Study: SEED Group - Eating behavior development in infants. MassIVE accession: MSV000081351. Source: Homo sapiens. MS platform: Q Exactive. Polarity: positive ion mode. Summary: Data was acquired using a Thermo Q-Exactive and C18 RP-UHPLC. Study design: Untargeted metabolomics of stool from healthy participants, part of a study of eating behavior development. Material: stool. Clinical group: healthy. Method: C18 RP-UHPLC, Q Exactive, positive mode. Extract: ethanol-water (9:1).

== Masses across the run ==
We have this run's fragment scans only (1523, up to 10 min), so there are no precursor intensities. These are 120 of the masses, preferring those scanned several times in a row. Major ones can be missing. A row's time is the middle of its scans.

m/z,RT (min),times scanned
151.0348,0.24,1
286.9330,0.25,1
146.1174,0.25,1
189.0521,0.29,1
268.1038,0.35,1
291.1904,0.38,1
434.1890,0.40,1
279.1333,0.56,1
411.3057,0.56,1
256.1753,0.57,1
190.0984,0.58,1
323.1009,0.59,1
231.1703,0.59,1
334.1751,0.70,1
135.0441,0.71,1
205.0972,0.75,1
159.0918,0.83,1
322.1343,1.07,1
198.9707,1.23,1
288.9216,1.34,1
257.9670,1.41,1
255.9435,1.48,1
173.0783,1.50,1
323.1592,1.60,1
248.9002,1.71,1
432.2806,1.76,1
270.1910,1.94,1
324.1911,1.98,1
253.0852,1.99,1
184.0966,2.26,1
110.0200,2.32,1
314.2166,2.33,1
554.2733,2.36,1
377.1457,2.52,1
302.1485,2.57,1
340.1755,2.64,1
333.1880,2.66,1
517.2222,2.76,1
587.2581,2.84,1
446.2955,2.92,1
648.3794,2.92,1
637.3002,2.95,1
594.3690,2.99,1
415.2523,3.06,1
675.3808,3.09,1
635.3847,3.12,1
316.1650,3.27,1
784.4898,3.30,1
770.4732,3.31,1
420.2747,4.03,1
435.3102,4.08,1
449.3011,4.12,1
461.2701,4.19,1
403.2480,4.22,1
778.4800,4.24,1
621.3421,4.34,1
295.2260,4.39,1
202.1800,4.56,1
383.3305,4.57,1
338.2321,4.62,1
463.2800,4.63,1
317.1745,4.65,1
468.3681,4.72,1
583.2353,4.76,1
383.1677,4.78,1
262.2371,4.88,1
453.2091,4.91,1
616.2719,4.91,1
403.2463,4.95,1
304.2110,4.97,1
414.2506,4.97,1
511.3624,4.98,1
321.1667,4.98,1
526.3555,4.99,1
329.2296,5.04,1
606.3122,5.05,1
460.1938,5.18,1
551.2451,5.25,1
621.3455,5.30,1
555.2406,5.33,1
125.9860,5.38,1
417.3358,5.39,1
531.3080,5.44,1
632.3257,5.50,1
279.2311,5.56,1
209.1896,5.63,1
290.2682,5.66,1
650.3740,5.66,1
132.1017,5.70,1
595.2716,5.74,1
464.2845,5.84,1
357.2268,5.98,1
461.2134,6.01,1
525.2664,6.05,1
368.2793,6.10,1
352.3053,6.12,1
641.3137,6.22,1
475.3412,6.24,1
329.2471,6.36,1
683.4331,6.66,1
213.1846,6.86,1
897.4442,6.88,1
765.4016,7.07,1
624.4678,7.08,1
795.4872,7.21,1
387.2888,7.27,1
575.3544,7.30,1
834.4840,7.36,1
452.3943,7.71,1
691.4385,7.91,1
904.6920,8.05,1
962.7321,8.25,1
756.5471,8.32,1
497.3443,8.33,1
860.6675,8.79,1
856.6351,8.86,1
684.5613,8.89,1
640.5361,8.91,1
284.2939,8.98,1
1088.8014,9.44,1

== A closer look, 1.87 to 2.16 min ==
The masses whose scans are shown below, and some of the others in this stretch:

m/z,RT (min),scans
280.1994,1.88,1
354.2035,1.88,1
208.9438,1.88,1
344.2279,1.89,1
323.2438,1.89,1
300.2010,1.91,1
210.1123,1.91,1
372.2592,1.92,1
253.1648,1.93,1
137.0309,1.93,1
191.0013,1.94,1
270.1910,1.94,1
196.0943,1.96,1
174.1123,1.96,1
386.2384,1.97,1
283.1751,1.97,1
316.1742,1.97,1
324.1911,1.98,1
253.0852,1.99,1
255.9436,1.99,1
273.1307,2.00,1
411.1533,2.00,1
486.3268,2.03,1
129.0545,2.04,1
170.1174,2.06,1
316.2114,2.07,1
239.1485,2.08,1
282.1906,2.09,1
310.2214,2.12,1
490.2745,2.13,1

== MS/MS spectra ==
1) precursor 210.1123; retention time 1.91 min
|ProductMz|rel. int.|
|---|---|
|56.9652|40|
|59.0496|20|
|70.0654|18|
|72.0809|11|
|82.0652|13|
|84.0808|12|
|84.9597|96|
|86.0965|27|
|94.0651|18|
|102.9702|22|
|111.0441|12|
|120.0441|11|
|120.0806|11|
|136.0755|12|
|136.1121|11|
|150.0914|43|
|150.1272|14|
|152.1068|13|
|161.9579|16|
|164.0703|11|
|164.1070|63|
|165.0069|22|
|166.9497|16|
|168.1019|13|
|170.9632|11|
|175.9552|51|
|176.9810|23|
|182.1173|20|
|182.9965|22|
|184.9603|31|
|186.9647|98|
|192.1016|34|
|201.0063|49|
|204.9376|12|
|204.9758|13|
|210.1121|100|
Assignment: Ion formula probably C11H16NO3+. This scan alone may not settle the call.

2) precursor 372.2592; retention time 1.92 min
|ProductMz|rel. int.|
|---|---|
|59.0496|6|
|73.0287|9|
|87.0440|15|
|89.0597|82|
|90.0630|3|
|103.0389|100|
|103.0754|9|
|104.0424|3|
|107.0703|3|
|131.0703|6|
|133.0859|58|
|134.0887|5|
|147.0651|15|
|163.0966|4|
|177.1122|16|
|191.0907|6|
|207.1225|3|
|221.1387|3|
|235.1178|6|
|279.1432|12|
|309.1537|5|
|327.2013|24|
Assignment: C16H38NO8+; most likely C16H34O8 as [M+NH4]+. No structure assigned.
Fragment ions:
- 59.0496 C3H7O+
- 73.0287 C3H5O2+
- 87.0440 C4H7O2+
- 89.0597 C4H9O2+
- 103.0389 C4H7O3+
- 103.0754 C5H11O2+
- 131.0703 C6H11O3+
- 147.0651 C6H11O4+
- 163.0966 C7H15O4+
- 177.1122 C8H17O4+
- 191.0907 C8H15O5+
- 327.2013 C14H31O8+ (loss of C2H7N)
Possible structures for C16H34O8 [M+NH4]+ (probability):
- 0.13 CCOCCOCCOCCOCCOCCOCCOCCO
- 0.87 other

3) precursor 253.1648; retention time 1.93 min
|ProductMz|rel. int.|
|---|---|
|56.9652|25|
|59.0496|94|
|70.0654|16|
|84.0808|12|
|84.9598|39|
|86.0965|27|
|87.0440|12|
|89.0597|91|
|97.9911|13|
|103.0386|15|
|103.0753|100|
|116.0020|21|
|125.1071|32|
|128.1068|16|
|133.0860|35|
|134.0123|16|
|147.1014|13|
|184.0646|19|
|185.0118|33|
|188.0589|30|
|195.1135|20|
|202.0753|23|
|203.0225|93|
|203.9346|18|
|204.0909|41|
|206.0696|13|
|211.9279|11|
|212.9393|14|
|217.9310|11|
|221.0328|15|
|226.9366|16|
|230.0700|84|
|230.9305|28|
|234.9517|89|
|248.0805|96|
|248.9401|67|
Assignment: Low-mass fragments fit 147.1014 C7H15O3+, 128.1068 C7H14NO+, 125.1071 C7H13N2+, 103.0753 C5H11O2+, 89.0597 C4H9O2+, 86.0965 C5H12N+, 84.0808 C5H10N+, 70.0654 C4H8N+, 59.0496 C3H7O+. No formula scored well. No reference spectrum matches.

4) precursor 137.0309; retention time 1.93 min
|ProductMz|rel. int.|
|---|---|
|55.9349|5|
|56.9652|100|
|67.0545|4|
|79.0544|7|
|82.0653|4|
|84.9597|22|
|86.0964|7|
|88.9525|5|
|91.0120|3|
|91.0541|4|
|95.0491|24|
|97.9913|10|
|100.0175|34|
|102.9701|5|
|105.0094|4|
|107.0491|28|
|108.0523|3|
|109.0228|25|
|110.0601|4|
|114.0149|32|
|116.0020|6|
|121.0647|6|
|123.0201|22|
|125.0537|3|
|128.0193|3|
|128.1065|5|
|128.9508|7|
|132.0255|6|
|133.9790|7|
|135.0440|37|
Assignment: No formula scored well. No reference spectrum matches.

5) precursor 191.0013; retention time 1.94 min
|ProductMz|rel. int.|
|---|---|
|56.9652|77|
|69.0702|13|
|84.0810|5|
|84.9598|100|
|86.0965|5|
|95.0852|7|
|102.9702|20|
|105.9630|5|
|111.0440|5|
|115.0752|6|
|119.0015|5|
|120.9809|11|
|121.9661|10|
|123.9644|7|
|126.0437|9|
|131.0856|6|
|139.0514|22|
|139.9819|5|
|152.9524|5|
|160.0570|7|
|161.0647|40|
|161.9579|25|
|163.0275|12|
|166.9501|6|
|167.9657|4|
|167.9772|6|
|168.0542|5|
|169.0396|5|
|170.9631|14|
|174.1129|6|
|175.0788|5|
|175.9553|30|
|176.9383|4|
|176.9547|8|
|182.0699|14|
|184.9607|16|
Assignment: Reads as inorganic or metal-containing ion.

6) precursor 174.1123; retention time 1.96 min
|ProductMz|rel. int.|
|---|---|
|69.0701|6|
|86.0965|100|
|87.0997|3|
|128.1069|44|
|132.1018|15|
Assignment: [M+H]+ of C8H15NO3; a weak lead is N-acetyl-l-leucine, CC(=O)NC(CC(C)C)C(=O)O or something close to it. Class: Carboxylic acids and derivatives.
Fragment ions:
- 69.0701 C5H9+
- 86.0965 C5H12N+ (loss of C3H4O3)
- 128.1069 C7H14NO+ (loss of CH2O2)
- 132.1018 C6H14NO2+ (loss of C2H2O)

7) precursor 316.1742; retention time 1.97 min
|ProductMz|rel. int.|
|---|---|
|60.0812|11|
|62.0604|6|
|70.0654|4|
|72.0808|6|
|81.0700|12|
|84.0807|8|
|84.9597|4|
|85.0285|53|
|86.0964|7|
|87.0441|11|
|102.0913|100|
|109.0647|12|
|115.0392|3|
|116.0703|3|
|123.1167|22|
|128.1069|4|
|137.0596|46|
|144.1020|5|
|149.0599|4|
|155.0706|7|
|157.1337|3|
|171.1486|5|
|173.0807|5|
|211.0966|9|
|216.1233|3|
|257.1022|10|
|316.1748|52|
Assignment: Fragments are those of a acylcarnitine. Mass fits CAR 8:2;O2, C15H25NO6, as [M+H]+.
Fragment ions:
- 60.0812 C3H10N+
- 62.0604 C2H8NO+
- 70.0654 C4H8N+
- 72.0808 C4H10N+
- 81.0700 C6H9+
- 84.0807 C5H10N+
- 85.0285 C4H5O2+
- 86.0964 C5H12N+
- 87.0441 C4H7O2+
- 102.0913 C5H12NO+
- 109.0647 C7H9O+
- 123.1167 C9H15+
- 128.1069 C7H14NO+
- 137.0596 C8H9O2+
- 144.1020 C7H14NO2+
- 149.0599 C9H9O2+
- 155.0706 C8H11O3+
- 173.0807 C8H13O4+
- 211.0966 C11H15O4+
- 257.1022 C12H17O6+ (loss of C3H9N)
- 316.1748 precursor

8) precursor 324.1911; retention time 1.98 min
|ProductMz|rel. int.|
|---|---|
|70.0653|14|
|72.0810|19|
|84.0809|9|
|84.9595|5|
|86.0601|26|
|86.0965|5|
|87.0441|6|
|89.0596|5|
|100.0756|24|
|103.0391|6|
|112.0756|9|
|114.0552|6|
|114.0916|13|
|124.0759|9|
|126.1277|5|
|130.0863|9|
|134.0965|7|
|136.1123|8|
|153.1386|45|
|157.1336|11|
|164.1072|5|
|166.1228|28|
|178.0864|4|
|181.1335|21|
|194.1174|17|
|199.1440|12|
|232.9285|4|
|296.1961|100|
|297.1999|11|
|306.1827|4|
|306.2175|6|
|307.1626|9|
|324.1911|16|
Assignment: C16H26N3O4+; most likely C16H25N3O4 as [M+H]+. No structure assigned. This scan alone may not settle the call.
Fragment ions:
- 70.0653 C4H8N+
- 72.0810 C4H10N+
- 84.0809 C5H10N+
- 86.0601 C4H8NO+
- 86.0965 C5H12N+
- 87.0441 C4H7O2+
- 100.0756 C5H10NO+
- 103.0391 C4H7O3+
- 112.0756 C6H10NO+
- 114.0552 C5H8NO2+
- 114.0916 C6H12NO+
- 124.0759 C7H10NO+
- 126.1277 C8H16N+
- 130.0863 C6H12NO2+
- 134.0965 C9H12N+
- 136.1123 C9H14N+
- 153.1386 C9H17N2+
- 157.1336 C8H17N2O+
- 164.1072 C10H14NO+
- 166.1228 C10H16NO+
- 178.0864 C10H12NO2+
- 181.1335 C10H17N2O+
- 194.1174 C11H16NO2+
- 199.1440 C10H19N2O2+
- 296.1961 C15H26N3O3+ (loss of CO)
- 324.1911 precursor

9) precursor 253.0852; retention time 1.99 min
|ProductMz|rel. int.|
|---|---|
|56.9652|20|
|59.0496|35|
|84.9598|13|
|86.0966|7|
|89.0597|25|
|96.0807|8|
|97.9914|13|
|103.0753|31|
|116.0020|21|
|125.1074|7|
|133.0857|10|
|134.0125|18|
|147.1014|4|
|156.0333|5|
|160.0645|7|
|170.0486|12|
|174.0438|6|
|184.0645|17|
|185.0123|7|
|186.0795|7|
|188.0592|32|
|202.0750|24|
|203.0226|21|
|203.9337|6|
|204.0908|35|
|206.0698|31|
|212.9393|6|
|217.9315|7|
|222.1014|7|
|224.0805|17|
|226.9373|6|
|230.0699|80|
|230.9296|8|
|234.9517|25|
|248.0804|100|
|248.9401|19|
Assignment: Likely calcium adduct ion: CaC10H17N2O3+.

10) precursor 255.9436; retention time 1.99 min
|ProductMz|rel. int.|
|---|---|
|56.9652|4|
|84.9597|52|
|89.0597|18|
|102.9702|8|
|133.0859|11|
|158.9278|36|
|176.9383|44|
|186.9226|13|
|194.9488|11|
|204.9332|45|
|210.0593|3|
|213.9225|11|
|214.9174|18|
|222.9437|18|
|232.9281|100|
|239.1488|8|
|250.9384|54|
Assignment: Reads as inorganic or metal-containing ion.

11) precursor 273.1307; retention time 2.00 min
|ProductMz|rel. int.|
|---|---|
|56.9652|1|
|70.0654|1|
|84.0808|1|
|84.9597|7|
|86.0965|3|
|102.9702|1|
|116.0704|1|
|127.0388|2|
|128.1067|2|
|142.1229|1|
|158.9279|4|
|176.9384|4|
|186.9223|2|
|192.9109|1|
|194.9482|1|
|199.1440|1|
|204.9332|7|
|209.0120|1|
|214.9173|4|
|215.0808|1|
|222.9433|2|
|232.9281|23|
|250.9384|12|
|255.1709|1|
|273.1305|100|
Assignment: Reads as inorganic or metal-containing ion.

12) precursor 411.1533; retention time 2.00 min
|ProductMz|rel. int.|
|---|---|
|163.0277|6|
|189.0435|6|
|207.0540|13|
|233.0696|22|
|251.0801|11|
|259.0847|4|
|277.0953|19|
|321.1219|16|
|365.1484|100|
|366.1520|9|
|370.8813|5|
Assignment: Neutral losses: CH2O2 to 365.1484. Ranked ion formulas (unconfirmed): C14H27N4O8S+ 0.09. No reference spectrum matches.

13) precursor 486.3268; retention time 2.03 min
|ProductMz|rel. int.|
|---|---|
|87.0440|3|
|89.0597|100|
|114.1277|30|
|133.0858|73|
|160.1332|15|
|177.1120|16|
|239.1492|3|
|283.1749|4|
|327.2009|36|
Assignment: Ion formula probably C22H48NO10+.
Fragment ions:
- 89.0597 C4H9O2+
- 114.1277 C7H16N+
- 160.1332 C8H18NO2+
- 177.1120 C8H17O4+
- 327.2009 C14H31O8+

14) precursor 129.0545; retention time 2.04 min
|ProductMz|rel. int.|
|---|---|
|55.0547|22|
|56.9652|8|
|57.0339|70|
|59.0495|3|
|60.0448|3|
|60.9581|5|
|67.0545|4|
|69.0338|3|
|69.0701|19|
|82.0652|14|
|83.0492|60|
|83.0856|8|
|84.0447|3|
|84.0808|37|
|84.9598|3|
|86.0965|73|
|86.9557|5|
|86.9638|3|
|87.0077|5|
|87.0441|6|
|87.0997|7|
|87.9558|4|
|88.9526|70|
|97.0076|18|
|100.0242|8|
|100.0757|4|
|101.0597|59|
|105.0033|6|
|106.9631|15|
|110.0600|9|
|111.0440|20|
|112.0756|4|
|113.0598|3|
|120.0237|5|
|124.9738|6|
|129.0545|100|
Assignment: Neutral losses: H2O to 111.0440, CO to 101.0597, CH2O2 to 83.0492, C2H2O3 to 55.0547. Low-mass fragments fit 111.0440 C6H7O2+, 101.0597 C5H9O2+, 87.0441 C4H7O2+, 87.0077 C3H3O3+, 83.0492 C5H7O+, 69.0701 C5H9+, 67.0545 C5H7+, 57.0339 C3H5O+, 55.0547 C4H7+. No formula scored well. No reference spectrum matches.

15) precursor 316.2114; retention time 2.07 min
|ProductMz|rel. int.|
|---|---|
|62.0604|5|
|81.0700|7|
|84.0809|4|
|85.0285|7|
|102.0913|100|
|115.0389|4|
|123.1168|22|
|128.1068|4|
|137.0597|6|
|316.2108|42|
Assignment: C16H30NO5+; most likely C16H29NO5 as [M+H]+. No structure assigned.
Fragment ions:
- 62.0604 C2H8NO+
- 81.0700 C6H9+
- 85.0285 C4H5O2+
- 102.0913 C5H12NO+
- 115.0389 C5H7O3+
- 123.1168 C9H15+
- 137.0597 C8H9O2+
- 316.2108 precursor
Possible structures for C16H29NO5 [M+H]+ (probability):
- 0.05 CC1(C)CC(OC(=O)CCCC(=O)O)CC(C)(C)N1CCO (in silico)
- 0.03 COC(=O)CCC(=O)OCCN1C(C)(C)CC(O)CC1(C)C
- 0.03 COC(=O)CCC(=O)OC1CC(C)(C)N(CCO)C(C)(C)C1 (in silico)
- 0.89 other

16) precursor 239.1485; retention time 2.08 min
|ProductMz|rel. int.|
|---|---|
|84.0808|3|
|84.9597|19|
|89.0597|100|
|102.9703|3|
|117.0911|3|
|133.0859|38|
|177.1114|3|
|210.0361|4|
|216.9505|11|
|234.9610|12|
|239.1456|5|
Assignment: [M+H]+ of C10H22O6, probably pentaethylene glycol, OCCOCCOCCOCCOCCO. Class: Organooxygen compounds.
Fragment ions:
- 89.0597 C4H9O2+ (*CCOCCO)
Possible structures for C10H22O6 [M+H]+ (probability):
- 0.86 pentaethylene glycol, OCCOCCOCCOCCOCCO
- 0.14 other

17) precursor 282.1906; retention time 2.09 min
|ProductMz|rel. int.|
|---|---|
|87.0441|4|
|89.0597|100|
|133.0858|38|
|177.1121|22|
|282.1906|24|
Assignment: Composition C12H28NO6+; not identified further. Class: Organooxygen compounds.
Fragment ions:
- 89.0597 C4H9O2+
- 177.1121 C8H17O4+
- 282.1906 precursor

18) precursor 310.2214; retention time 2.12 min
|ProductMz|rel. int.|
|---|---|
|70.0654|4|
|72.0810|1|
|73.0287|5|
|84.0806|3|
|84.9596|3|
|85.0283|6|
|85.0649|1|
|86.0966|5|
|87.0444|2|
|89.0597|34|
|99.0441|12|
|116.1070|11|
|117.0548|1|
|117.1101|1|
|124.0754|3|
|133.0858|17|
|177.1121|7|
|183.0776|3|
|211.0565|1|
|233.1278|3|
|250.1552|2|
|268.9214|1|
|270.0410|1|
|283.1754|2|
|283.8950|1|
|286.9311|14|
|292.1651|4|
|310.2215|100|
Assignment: Ion formula probably C14H32NO6+. This scan alone may not settle the call.
Fragment ions:
- 70.0654 C4H8N+
- 73.0287 C3H5O2+
- 84.0806 C5H10N+
- 85.0283 C4H5O2+
- 86.0966 C5H12N+
- 87.0444 C4H7O2+
- 89.0597 C4H9O2+
- 99.0441 C5H7O2+
- 116.1070 C6H14NO+
- 117.0548 C5H9O3+
- 124.0754 C7H10NO+
- 177.1121 C8H17O4+
- 310.2215 precursor

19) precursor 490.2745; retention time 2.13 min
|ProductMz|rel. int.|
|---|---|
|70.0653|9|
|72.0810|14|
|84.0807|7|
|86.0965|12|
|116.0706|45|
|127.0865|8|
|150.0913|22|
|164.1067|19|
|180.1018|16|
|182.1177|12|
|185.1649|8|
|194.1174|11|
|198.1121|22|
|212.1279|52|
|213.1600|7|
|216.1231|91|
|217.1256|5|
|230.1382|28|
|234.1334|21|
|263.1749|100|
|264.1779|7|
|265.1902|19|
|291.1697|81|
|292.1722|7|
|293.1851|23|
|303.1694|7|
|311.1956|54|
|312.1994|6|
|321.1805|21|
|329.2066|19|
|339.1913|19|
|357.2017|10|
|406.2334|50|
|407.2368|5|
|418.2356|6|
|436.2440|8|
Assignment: C22H40N3O9+; most likely C22H39N3O9 as [M+H]+. No structure assigned. This scan alone may not settle the call.
Fragment ions:
- 70.0653 C4H8N+
- 72.0810 C4H10N+
- 84.0807 C5H10N+
- 86.0965 C5H12N+
- 116.0706 C5H10NO2+
- 127.0865 C6H11N2O+
- 150.0913 C9H12NO+
- 164.1067 C10H14NO+
- 180.1018 C10H14NO2+
- 182.1177 C10H16NO2+
- 185.1649 C10H21N2O+
- 194.1174 C11H16NO2+
- 198.1121 C10H16NO3+
- 212.1279 C11H18NO3+
- 213.1600 C11H21N2O2+
- 216.1231 C10H18NO4+
- 230.1382 C11H20NO4+
- 234.1334 C10H20NO5+
- 263.1749 C15H23N2O2+
- 265.1902 C15H25N2O2+
- 293.1851 C16H25N2O3+
- 311.1956 C16H27N2O4+
- 329.2066 C16H29N2O5+
- 339.1913 C17H27N2O5+
- 357.2017 C17H29N2O6+
- 406.2334 C21H32N3O5+
- 436.2440 C22H34N3O6+ (loss of 3 H2O)

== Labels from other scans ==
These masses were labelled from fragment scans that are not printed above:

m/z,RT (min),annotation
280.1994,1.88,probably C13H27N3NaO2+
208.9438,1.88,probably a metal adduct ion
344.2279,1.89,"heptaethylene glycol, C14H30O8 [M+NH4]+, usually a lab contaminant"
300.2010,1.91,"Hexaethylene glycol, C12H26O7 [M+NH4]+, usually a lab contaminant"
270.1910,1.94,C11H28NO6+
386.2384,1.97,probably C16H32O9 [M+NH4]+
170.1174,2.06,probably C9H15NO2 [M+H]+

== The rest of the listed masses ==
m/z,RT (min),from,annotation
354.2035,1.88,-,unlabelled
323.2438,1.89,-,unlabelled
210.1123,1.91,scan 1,tentatively C11H16NO3+
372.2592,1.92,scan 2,probably C16H34O8 [M+NH4]+
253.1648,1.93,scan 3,unlabelled
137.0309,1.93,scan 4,unlabelled
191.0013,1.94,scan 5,probably an inorganic or metal-containing ion
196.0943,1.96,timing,probably [M+Na]+ of the molecule that gives 174.1123 (tentatively N-acetyl-l-leucine or an isomer)
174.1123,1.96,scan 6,"tentatively N-acetyl-l-leucine or an isomer, C8H15NO3 [M+H]+"
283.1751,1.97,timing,"probably [M+H]+ of the molecule that gives 300.2010 (Hexaethylene glycol), usually a lab contaminant"
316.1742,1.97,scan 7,"CAR 8:2;O2, C15H25NO6 [M+H]+"
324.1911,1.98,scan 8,probably C16H25N3O4 [M+H]+
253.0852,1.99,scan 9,probably a calcium adduct ion
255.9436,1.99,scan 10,probably an inorganic or metal-containing ion
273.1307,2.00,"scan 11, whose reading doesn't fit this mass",unlabelled
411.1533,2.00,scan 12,unlabelled
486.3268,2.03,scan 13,tentatively C22H48NO10+
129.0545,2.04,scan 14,unlabelled
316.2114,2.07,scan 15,probably C16H29NO5 [M+H]+
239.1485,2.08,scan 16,"likely pentaethylene glycol, C10H22O6 [M+H]+, usually a lab contaminant"
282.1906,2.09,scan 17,C12H28NO6+
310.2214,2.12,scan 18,tentatively C14H32NO6+
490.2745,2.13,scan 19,probably C22H39N3O9 [M+H]+

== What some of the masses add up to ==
- At 1.91 min, 2 masses probably come from one molecule, Hexaethylene glycol (C12H26O7), usually a lab contaminant: 300.2010 [M+NH4]+ and 283.1751 [M+H]+.
- At 1.96 min, 2 masses probably come from one molecule, tentatively N-acetyl-l-leucine or an isomer (C8H15NO3): 174.1123 [M+H]+ and 196.0943 [M+Na]+.